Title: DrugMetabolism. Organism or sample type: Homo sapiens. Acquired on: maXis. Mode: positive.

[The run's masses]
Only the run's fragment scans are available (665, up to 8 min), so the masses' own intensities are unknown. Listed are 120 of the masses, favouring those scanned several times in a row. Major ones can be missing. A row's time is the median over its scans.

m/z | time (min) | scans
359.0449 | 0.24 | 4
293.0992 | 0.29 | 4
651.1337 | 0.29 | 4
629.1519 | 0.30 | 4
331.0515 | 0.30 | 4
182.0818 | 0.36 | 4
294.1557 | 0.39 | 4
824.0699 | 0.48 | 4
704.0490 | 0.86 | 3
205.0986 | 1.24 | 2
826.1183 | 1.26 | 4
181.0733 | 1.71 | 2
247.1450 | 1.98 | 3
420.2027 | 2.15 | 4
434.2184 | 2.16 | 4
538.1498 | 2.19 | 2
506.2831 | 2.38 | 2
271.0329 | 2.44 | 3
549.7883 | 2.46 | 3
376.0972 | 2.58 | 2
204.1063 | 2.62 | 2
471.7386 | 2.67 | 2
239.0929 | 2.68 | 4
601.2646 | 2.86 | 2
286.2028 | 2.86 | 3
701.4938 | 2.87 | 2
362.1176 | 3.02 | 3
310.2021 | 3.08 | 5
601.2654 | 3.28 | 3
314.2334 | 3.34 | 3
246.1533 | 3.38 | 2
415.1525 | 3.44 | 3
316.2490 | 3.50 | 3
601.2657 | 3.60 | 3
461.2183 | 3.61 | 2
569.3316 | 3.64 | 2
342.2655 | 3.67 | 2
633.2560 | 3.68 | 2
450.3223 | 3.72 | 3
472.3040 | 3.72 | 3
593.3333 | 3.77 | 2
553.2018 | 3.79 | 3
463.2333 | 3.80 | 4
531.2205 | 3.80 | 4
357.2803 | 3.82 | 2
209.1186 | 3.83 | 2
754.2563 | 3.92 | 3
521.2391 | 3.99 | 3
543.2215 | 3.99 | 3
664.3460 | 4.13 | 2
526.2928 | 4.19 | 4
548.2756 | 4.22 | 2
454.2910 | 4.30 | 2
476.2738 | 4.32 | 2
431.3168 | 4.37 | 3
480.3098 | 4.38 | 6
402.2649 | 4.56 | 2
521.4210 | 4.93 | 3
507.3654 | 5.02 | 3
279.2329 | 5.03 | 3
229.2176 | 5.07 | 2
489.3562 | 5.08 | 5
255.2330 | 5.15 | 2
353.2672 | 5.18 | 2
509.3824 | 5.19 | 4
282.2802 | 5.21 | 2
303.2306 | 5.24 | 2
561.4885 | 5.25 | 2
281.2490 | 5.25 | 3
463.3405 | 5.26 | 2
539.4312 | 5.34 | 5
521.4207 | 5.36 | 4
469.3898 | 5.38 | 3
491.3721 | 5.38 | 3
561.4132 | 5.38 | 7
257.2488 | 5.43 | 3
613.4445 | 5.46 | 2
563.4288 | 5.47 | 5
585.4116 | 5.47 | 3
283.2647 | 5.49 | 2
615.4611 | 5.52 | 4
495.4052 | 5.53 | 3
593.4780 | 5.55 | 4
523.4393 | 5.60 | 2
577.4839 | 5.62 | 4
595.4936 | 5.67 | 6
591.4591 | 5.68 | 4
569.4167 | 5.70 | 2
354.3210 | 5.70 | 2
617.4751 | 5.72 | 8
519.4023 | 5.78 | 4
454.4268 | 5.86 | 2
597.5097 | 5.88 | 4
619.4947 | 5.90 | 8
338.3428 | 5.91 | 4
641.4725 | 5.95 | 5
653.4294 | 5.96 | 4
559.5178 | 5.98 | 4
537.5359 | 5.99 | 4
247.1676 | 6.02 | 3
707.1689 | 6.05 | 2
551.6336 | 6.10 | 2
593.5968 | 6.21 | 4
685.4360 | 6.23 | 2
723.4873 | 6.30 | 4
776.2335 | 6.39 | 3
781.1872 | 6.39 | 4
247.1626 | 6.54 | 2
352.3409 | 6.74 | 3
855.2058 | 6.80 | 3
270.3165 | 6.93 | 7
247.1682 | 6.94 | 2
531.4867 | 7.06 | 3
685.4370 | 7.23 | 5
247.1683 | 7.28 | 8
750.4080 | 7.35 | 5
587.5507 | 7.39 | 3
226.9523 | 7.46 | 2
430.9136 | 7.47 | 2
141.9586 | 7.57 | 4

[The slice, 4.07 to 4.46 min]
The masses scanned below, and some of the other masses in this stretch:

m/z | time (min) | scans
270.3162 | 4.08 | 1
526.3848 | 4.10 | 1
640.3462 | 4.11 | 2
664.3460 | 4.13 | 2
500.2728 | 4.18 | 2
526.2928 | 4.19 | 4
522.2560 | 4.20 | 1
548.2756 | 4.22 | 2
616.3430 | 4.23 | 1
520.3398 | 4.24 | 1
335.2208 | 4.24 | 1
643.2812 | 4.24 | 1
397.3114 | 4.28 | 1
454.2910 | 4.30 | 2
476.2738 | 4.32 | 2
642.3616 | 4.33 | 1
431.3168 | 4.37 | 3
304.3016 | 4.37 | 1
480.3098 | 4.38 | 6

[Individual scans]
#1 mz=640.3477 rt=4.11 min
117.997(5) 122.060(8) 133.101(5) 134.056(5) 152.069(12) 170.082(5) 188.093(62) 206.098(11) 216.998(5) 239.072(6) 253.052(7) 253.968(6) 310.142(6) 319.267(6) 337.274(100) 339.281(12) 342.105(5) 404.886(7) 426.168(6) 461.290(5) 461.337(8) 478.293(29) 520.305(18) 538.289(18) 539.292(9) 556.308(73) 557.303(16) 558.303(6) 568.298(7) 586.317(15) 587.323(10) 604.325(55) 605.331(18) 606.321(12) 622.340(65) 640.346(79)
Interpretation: Tentatively CCCCCC=CCC=CCCCCCCCC(=O)OCC(O)COP(=O)(O)OCCNCC1(O)OCC(O)C(O)C1O or a related isomer (C29H54NO12P, [M+H]+).
Ranked candidates for C29H54NO12P [M+H]+: CCCCCC=CCC=CCCCCCCCC(=O)OCC(O)COP(=O)(O)OCCNCC1(O)OCC(O)C(O)C1O, p=0.44 | CCCCCC=CCC=CCCCCCCCC(=O)OC(CO)COP(=O)(O)OCCNCC1(O)OCC(O)C(O)C1O, p=0.27 | Hexosyl LPE 18:2, CCCCCC=CCC=CCCCCCCCC(=O)OC(CO)COP(=O)(O)OCCNC1OC(CO)C(O)C(O)C1O, p=0.06 | not listed, p=0.23
Fragment ions: 122.060: C7H8NO+ | 133.101: C10H13+ | 152.069: C8H10NO2+ | 170.082: C8H12NO3+ | 188.093: C8H14NO4+ | 216.998: C7H5O8+ | 253.052: C8H13O9+ | 253.968: C5H5NO9P+ | 337.274: C21H37O3+ | 426.168: C13H33NO12P+ | 461.337: C25H50O5P+ | 478.293: C23H45NO7P+ | 538.289: C28H45NO7P+ | 557.303: C25H50O11P+ | 558.303: C24H49NO11P+ | 568.298: C29H47NO8P+ | 604.325: C29H51NO10P+ | 640.346: precursor

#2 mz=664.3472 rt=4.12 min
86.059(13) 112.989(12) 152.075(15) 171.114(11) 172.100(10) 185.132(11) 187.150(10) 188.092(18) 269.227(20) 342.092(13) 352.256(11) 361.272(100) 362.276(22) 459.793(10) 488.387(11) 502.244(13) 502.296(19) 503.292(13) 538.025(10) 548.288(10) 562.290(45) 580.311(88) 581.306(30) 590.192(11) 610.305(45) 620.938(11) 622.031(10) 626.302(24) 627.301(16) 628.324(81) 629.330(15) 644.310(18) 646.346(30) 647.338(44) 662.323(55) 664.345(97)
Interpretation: Neutral losses: 2 H2O to 628.324, C6H10O5 to 502.296. By mass alone: 86.059 C4H8NO+.

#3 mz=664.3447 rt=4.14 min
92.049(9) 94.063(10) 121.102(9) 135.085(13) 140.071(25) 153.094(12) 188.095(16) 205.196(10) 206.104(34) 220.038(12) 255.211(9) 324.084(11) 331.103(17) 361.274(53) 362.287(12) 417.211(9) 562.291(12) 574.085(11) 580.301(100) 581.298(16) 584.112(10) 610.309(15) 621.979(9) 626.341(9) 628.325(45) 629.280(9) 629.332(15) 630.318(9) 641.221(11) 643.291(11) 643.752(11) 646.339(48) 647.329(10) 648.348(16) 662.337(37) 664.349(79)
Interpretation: Neutral losses: 2 H2O to 628.325, 3 H2O to 610.309. By mass alone: 140.071 C7H10NO2+, 121.102 C9H13+, 92.049 C6H6N+.

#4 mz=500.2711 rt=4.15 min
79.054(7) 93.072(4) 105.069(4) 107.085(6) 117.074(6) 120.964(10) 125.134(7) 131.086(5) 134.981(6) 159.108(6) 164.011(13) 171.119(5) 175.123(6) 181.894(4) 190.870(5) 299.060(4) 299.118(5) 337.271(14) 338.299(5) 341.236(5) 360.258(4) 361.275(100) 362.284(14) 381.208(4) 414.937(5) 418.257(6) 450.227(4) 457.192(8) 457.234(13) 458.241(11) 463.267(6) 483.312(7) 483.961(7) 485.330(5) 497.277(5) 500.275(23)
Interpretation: Tentatively the lipid LPE 18:2 (C23H44NO7P, [M+Na]+). This scan alone may not settle the call.
Fragment ions: 79.054: C6H7+ | 107.085: C8H11+ | 131.086: C10H11+ | 134.981: CH5NaO4P+ | 338.299: C19H41NNaO2+ | 362.284: C19H41NO3P+ | 457.234: C21H39NaO7P+ | 500.275: precursor

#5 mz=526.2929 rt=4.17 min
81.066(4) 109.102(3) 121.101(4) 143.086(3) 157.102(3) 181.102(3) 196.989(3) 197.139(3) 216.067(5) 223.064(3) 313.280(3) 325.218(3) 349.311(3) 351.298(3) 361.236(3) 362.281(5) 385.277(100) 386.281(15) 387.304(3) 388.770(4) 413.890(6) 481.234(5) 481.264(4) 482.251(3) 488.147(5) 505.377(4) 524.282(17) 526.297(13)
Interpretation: [M+H]+ of LPE 22:6, C27H44NO7P (rule-based lipid annotation).
Fragment ions: 121.101: C9H13+ | 216.067: C12H10NO3+ | 481.234: C25H38O7P+

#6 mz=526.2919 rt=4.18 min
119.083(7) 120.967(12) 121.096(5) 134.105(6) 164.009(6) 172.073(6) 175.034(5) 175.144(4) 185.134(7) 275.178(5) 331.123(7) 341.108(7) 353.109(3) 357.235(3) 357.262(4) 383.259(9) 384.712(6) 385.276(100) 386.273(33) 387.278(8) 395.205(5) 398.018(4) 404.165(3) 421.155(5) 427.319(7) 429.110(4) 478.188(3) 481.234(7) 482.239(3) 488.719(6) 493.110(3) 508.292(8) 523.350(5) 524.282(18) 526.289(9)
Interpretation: lysophosphatidylethanolamine; LPE 22:6; C27H44NO7P; [M+H]+. The chain is known only by its carbons and double bonds.
Fragment ions: 120.967: C2H2O4P+ | 164.009: C4H7NO4P+ | 172.073: C4H15NO4P+ | 175.034: C3H12O6P+ | 383.259: C25H35O3+ | 481.234: C25H38O7P+

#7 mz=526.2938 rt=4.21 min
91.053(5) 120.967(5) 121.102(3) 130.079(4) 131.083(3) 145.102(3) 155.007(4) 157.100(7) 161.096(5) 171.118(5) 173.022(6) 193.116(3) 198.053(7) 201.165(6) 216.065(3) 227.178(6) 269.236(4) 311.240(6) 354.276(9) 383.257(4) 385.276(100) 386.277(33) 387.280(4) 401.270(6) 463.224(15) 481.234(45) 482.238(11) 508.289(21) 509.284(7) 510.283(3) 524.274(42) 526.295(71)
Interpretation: Fragments are those of a lysophosphatidylethanolamine. Mass fits LPE 22:6, C27H44NO7P, as [M+H]+.
Fragment ions: 91.053: C7H7+ | 120.967: C2H2O4P+ | 157.100: C12H13+ | 161.096: C11H13O+ | 171.118: C13H15+ | 201.165: C15H21+ | 227.178: C17H23+ | 385.276: C25H37O3+ | 401.270: C25H37O4+ | 463.224: C25H36O6P+ | 481.234: C25H38O7P+ | 526.295: precursor

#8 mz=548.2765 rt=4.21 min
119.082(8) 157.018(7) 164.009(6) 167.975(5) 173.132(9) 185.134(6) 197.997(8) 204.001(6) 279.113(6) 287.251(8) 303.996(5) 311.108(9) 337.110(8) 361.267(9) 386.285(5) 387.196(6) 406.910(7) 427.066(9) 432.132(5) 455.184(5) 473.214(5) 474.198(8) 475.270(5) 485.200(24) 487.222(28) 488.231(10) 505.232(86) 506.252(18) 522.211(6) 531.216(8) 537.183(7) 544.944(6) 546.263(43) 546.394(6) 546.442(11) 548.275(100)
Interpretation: Appears at about the same time as scan 5, and together they fit one molecule, C27H44NO7P, as [M+H]+ there and [M+Na]+ here. Tentatively the lipid LPE 22:6 (C27H44NO7P, [M+Na]+). This scan alone may not settle the call.
Fragment ions: 173.132: C13H17+ | 185.134: C14H17+ | 387.196: C26H27O3+ | 474.198: C23H34NNaO6P+ | 487.222: C25H37NaO6P+ | 505.232: C25H39NaO7P+ | 548.275: precursor

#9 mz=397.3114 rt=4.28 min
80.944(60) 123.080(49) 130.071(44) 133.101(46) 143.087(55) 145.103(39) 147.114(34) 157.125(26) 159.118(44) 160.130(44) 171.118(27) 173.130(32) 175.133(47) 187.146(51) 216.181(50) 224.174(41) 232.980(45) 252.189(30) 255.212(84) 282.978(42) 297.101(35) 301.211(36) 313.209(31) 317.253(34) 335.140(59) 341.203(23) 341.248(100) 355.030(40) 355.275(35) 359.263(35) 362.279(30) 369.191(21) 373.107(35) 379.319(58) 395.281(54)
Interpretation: Neutral losses: C4H8 to 341.248. By mass alone: 133.101 C10H13+.

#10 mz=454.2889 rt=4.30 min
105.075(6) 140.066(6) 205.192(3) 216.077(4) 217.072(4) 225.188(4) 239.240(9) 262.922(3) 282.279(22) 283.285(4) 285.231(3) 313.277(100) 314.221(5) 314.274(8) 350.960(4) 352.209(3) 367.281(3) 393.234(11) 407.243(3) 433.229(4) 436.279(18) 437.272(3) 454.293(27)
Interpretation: Composition C21H45NO7P+; not identified further. This scan alone may not settle the call. Much of the strong signal is not assigned to this ion.

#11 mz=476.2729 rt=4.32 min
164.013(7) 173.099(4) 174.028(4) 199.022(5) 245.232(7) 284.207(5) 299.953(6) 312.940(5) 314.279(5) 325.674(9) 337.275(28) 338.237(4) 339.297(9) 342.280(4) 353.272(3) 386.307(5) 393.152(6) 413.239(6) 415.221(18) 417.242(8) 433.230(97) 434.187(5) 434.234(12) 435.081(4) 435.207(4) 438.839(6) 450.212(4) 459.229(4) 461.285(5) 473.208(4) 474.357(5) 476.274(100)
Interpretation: Tentatively the lipid LPE 16:0 (C21H44NO7P, [M+Na]+).
Fragment ions: 174.028: C4H10NNaO3P+ | 413.239: C20H39NaO5P+ | 415.221: C19H37NaO6P+ | 417.242: C21H38O6P+ | 433.230: C19H39NaO7P+ | 476.274: precursor

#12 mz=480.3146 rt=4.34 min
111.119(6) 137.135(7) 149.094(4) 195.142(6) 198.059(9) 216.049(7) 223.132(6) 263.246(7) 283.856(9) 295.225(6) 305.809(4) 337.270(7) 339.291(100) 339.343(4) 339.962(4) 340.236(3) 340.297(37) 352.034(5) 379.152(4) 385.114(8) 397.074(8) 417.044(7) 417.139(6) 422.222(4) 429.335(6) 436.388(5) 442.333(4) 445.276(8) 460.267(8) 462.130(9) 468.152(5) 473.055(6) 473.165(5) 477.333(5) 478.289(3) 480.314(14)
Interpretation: Best ion formula, uncertain: C27H46NO4S+. This spectrum alone may not be enough to confirm it.
Ranked candidates for C27H45NO4S [M+H]+: CSCCNC(=O)CCC(C)C1CCC2C3C(=O)CC4CC(O)CCC4(C)C3CC(O)C12C, p=0.39 | not listed, p=0.61
Fragment ions: 149.094: C10H13O+ | 198.059: C9H12NO2S+ | 216.049: C12H10NOS+ | 223.132: C13H19O3+ | 295.225: C18H31O3+ | 337.270: C21H37O3+ | 445.276: C27H41O3S+ | 480.314: precursor

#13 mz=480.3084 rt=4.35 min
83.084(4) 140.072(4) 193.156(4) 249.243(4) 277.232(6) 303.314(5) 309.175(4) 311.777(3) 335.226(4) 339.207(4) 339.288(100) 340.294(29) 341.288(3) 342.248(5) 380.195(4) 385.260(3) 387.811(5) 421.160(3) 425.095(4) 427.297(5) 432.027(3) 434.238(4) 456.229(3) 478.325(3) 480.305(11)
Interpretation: LPE 18:1, C23H46NO7P, [M+H]+; lysophosphatidylethanolamine by its class-specific fragments.
Fragment ions: 83.084: C6H11+ | 339.288: C21H39O3+ | 480.305: precursor

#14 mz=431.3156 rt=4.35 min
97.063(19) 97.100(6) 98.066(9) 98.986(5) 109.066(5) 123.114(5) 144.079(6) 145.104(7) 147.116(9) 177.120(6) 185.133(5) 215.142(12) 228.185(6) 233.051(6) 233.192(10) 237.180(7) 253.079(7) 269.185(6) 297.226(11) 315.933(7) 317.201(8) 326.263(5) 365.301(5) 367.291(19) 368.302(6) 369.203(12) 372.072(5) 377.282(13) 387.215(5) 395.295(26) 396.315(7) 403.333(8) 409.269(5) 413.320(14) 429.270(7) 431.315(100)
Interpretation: Best ion formula, uncertain: C27H43O4+.

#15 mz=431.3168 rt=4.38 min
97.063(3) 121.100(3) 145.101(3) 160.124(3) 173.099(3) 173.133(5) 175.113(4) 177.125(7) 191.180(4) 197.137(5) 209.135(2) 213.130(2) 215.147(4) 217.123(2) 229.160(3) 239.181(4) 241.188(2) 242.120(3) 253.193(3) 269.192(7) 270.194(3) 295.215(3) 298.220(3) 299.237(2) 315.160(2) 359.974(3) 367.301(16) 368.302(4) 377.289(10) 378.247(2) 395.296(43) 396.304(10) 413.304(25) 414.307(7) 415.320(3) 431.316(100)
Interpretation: [M+H]+ of C27H42O4; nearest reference CC(CCCC(C)C1CCC2C3C(O)CC4=CC(=O)CCC4(C)C3CCC12C)C(=O)O, or a close isomer.
Fragment ions: 97.063: C6H9O+ | 121.100: C9H13+ | 145.101: C11H13+ | 173.133: C13H17+ | 175.113: C12H15O+ | 177.125: C12H17O+ | 229.160: C16H21O+ | 239.181: C18H23+ | 253.193: C19H25+ | 367.301: C26H39O+ | 395.296: C27H39O2+ | 413.304: C27H41O3+ | 431.316: precursor

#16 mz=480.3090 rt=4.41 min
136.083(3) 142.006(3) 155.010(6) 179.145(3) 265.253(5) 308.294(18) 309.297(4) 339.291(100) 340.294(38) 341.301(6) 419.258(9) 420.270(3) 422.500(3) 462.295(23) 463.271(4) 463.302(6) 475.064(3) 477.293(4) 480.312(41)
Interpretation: [M+H]+ of LPE 18:1, C23H46NO7P (rule-based lipid annotation).
Fragment ions: 155.010: C3H8O5P+ | 265.253: C18H33O+ | 308.294: C20H38NO+ | 339.291: C21H39O3+ | 341.301: C21H41O3+ | 419.258: C21H40O6P+ | 462.295: C23H45NO6P+

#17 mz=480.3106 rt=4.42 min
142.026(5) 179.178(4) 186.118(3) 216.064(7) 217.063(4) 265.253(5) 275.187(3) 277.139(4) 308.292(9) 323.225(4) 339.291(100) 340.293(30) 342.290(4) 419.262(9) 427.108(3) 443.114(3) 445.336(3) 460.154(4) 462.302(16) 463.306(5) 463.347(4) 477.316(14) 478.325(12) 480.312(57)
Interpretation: LPE 18:1, C23H46NO7P, [M+H]+; lysophosphatidylethanolamine by its class-specific fragments.
Fragment ions: 142.026: C2H9NO4P+ | 265.253: C18H33O+ | 308.292: C20H38NO+ | 339.291: C21H39O3+ | 480.312: precursor

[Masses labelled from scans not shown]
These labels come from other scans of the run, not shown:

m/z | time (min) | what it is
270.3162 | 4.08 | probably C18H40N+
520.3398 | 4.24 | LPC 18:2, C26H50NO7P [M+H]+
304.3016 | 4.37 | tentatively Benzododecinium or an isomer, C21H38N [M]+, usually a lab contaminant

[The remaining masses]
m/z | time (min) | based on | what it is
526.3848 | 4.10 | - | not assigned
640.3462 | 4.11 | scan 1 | tentatively CCCCCC=CCC=CCCCCCCCC(=O)OCC(O)COP(=O)(O)OCCNCC1(O)OCC(O)C(O)C1O or an isomer, C29H54NO12P [M+H]+
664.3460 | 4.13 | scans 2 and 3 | not assigned
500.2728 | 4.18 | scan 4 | tentatively LPE 18:2, C23H44NO7P [M+Na]+
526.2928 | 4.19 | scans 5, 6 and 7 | LPE 22:6, C27H44NO7P [M+H]+
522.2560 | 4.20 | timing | probably [M+2Na-H]+ of the molecule that gives 500.2728 (tentatively LPE 18:2)
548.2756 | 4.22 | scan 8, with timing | probably [M+Na]+ of the molecule that gives 526.2928 (LPE 22:6)
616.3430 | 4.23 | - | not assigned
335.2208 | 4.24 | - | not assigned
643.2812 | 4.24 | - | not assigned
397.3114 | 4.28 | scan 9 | not assigned
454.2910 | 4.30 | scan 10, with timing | probably [M+H]+ of the molecule that gives 476.2738 (tentatively LPE 16:0)
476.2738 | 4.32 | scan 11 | tentatively LPE 16:0, C21H44NO7P [M+Na]+
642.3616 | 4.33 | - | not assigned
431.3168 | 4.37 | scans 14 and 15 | tentatively CC(CCCC(C)C1CCC2C3C(O)CC4=CC(=O)CCC4(C)C3CCC12C)C(=O)O or an isomer, C27H42O4 [M+H]+
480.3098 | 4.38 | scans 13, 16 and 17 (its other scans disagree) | LPE 18:1, C23H46NO7P [M+H]+

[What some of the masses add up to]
- At 4.18 min, 2 masses probably come from one molecule, tentatively LPE 18:2 (C23H44NO7P): 500.2728 [M+Na]+ and 522.2560 [M+2Na-H]+.
- At 4.19 min, 2 masses probably come from one molecule, LPE 22:6 (C27H44NO7P): 526.2928 [M+H]+ and 548.2756 [M+Na]+.
- At 4.32 min, 2 masses probably come from one molecule, tentatively LPE 16:0 (C21H44NO7P): 476.2738 [M+Na]+ and 454.2910 [M+H]+.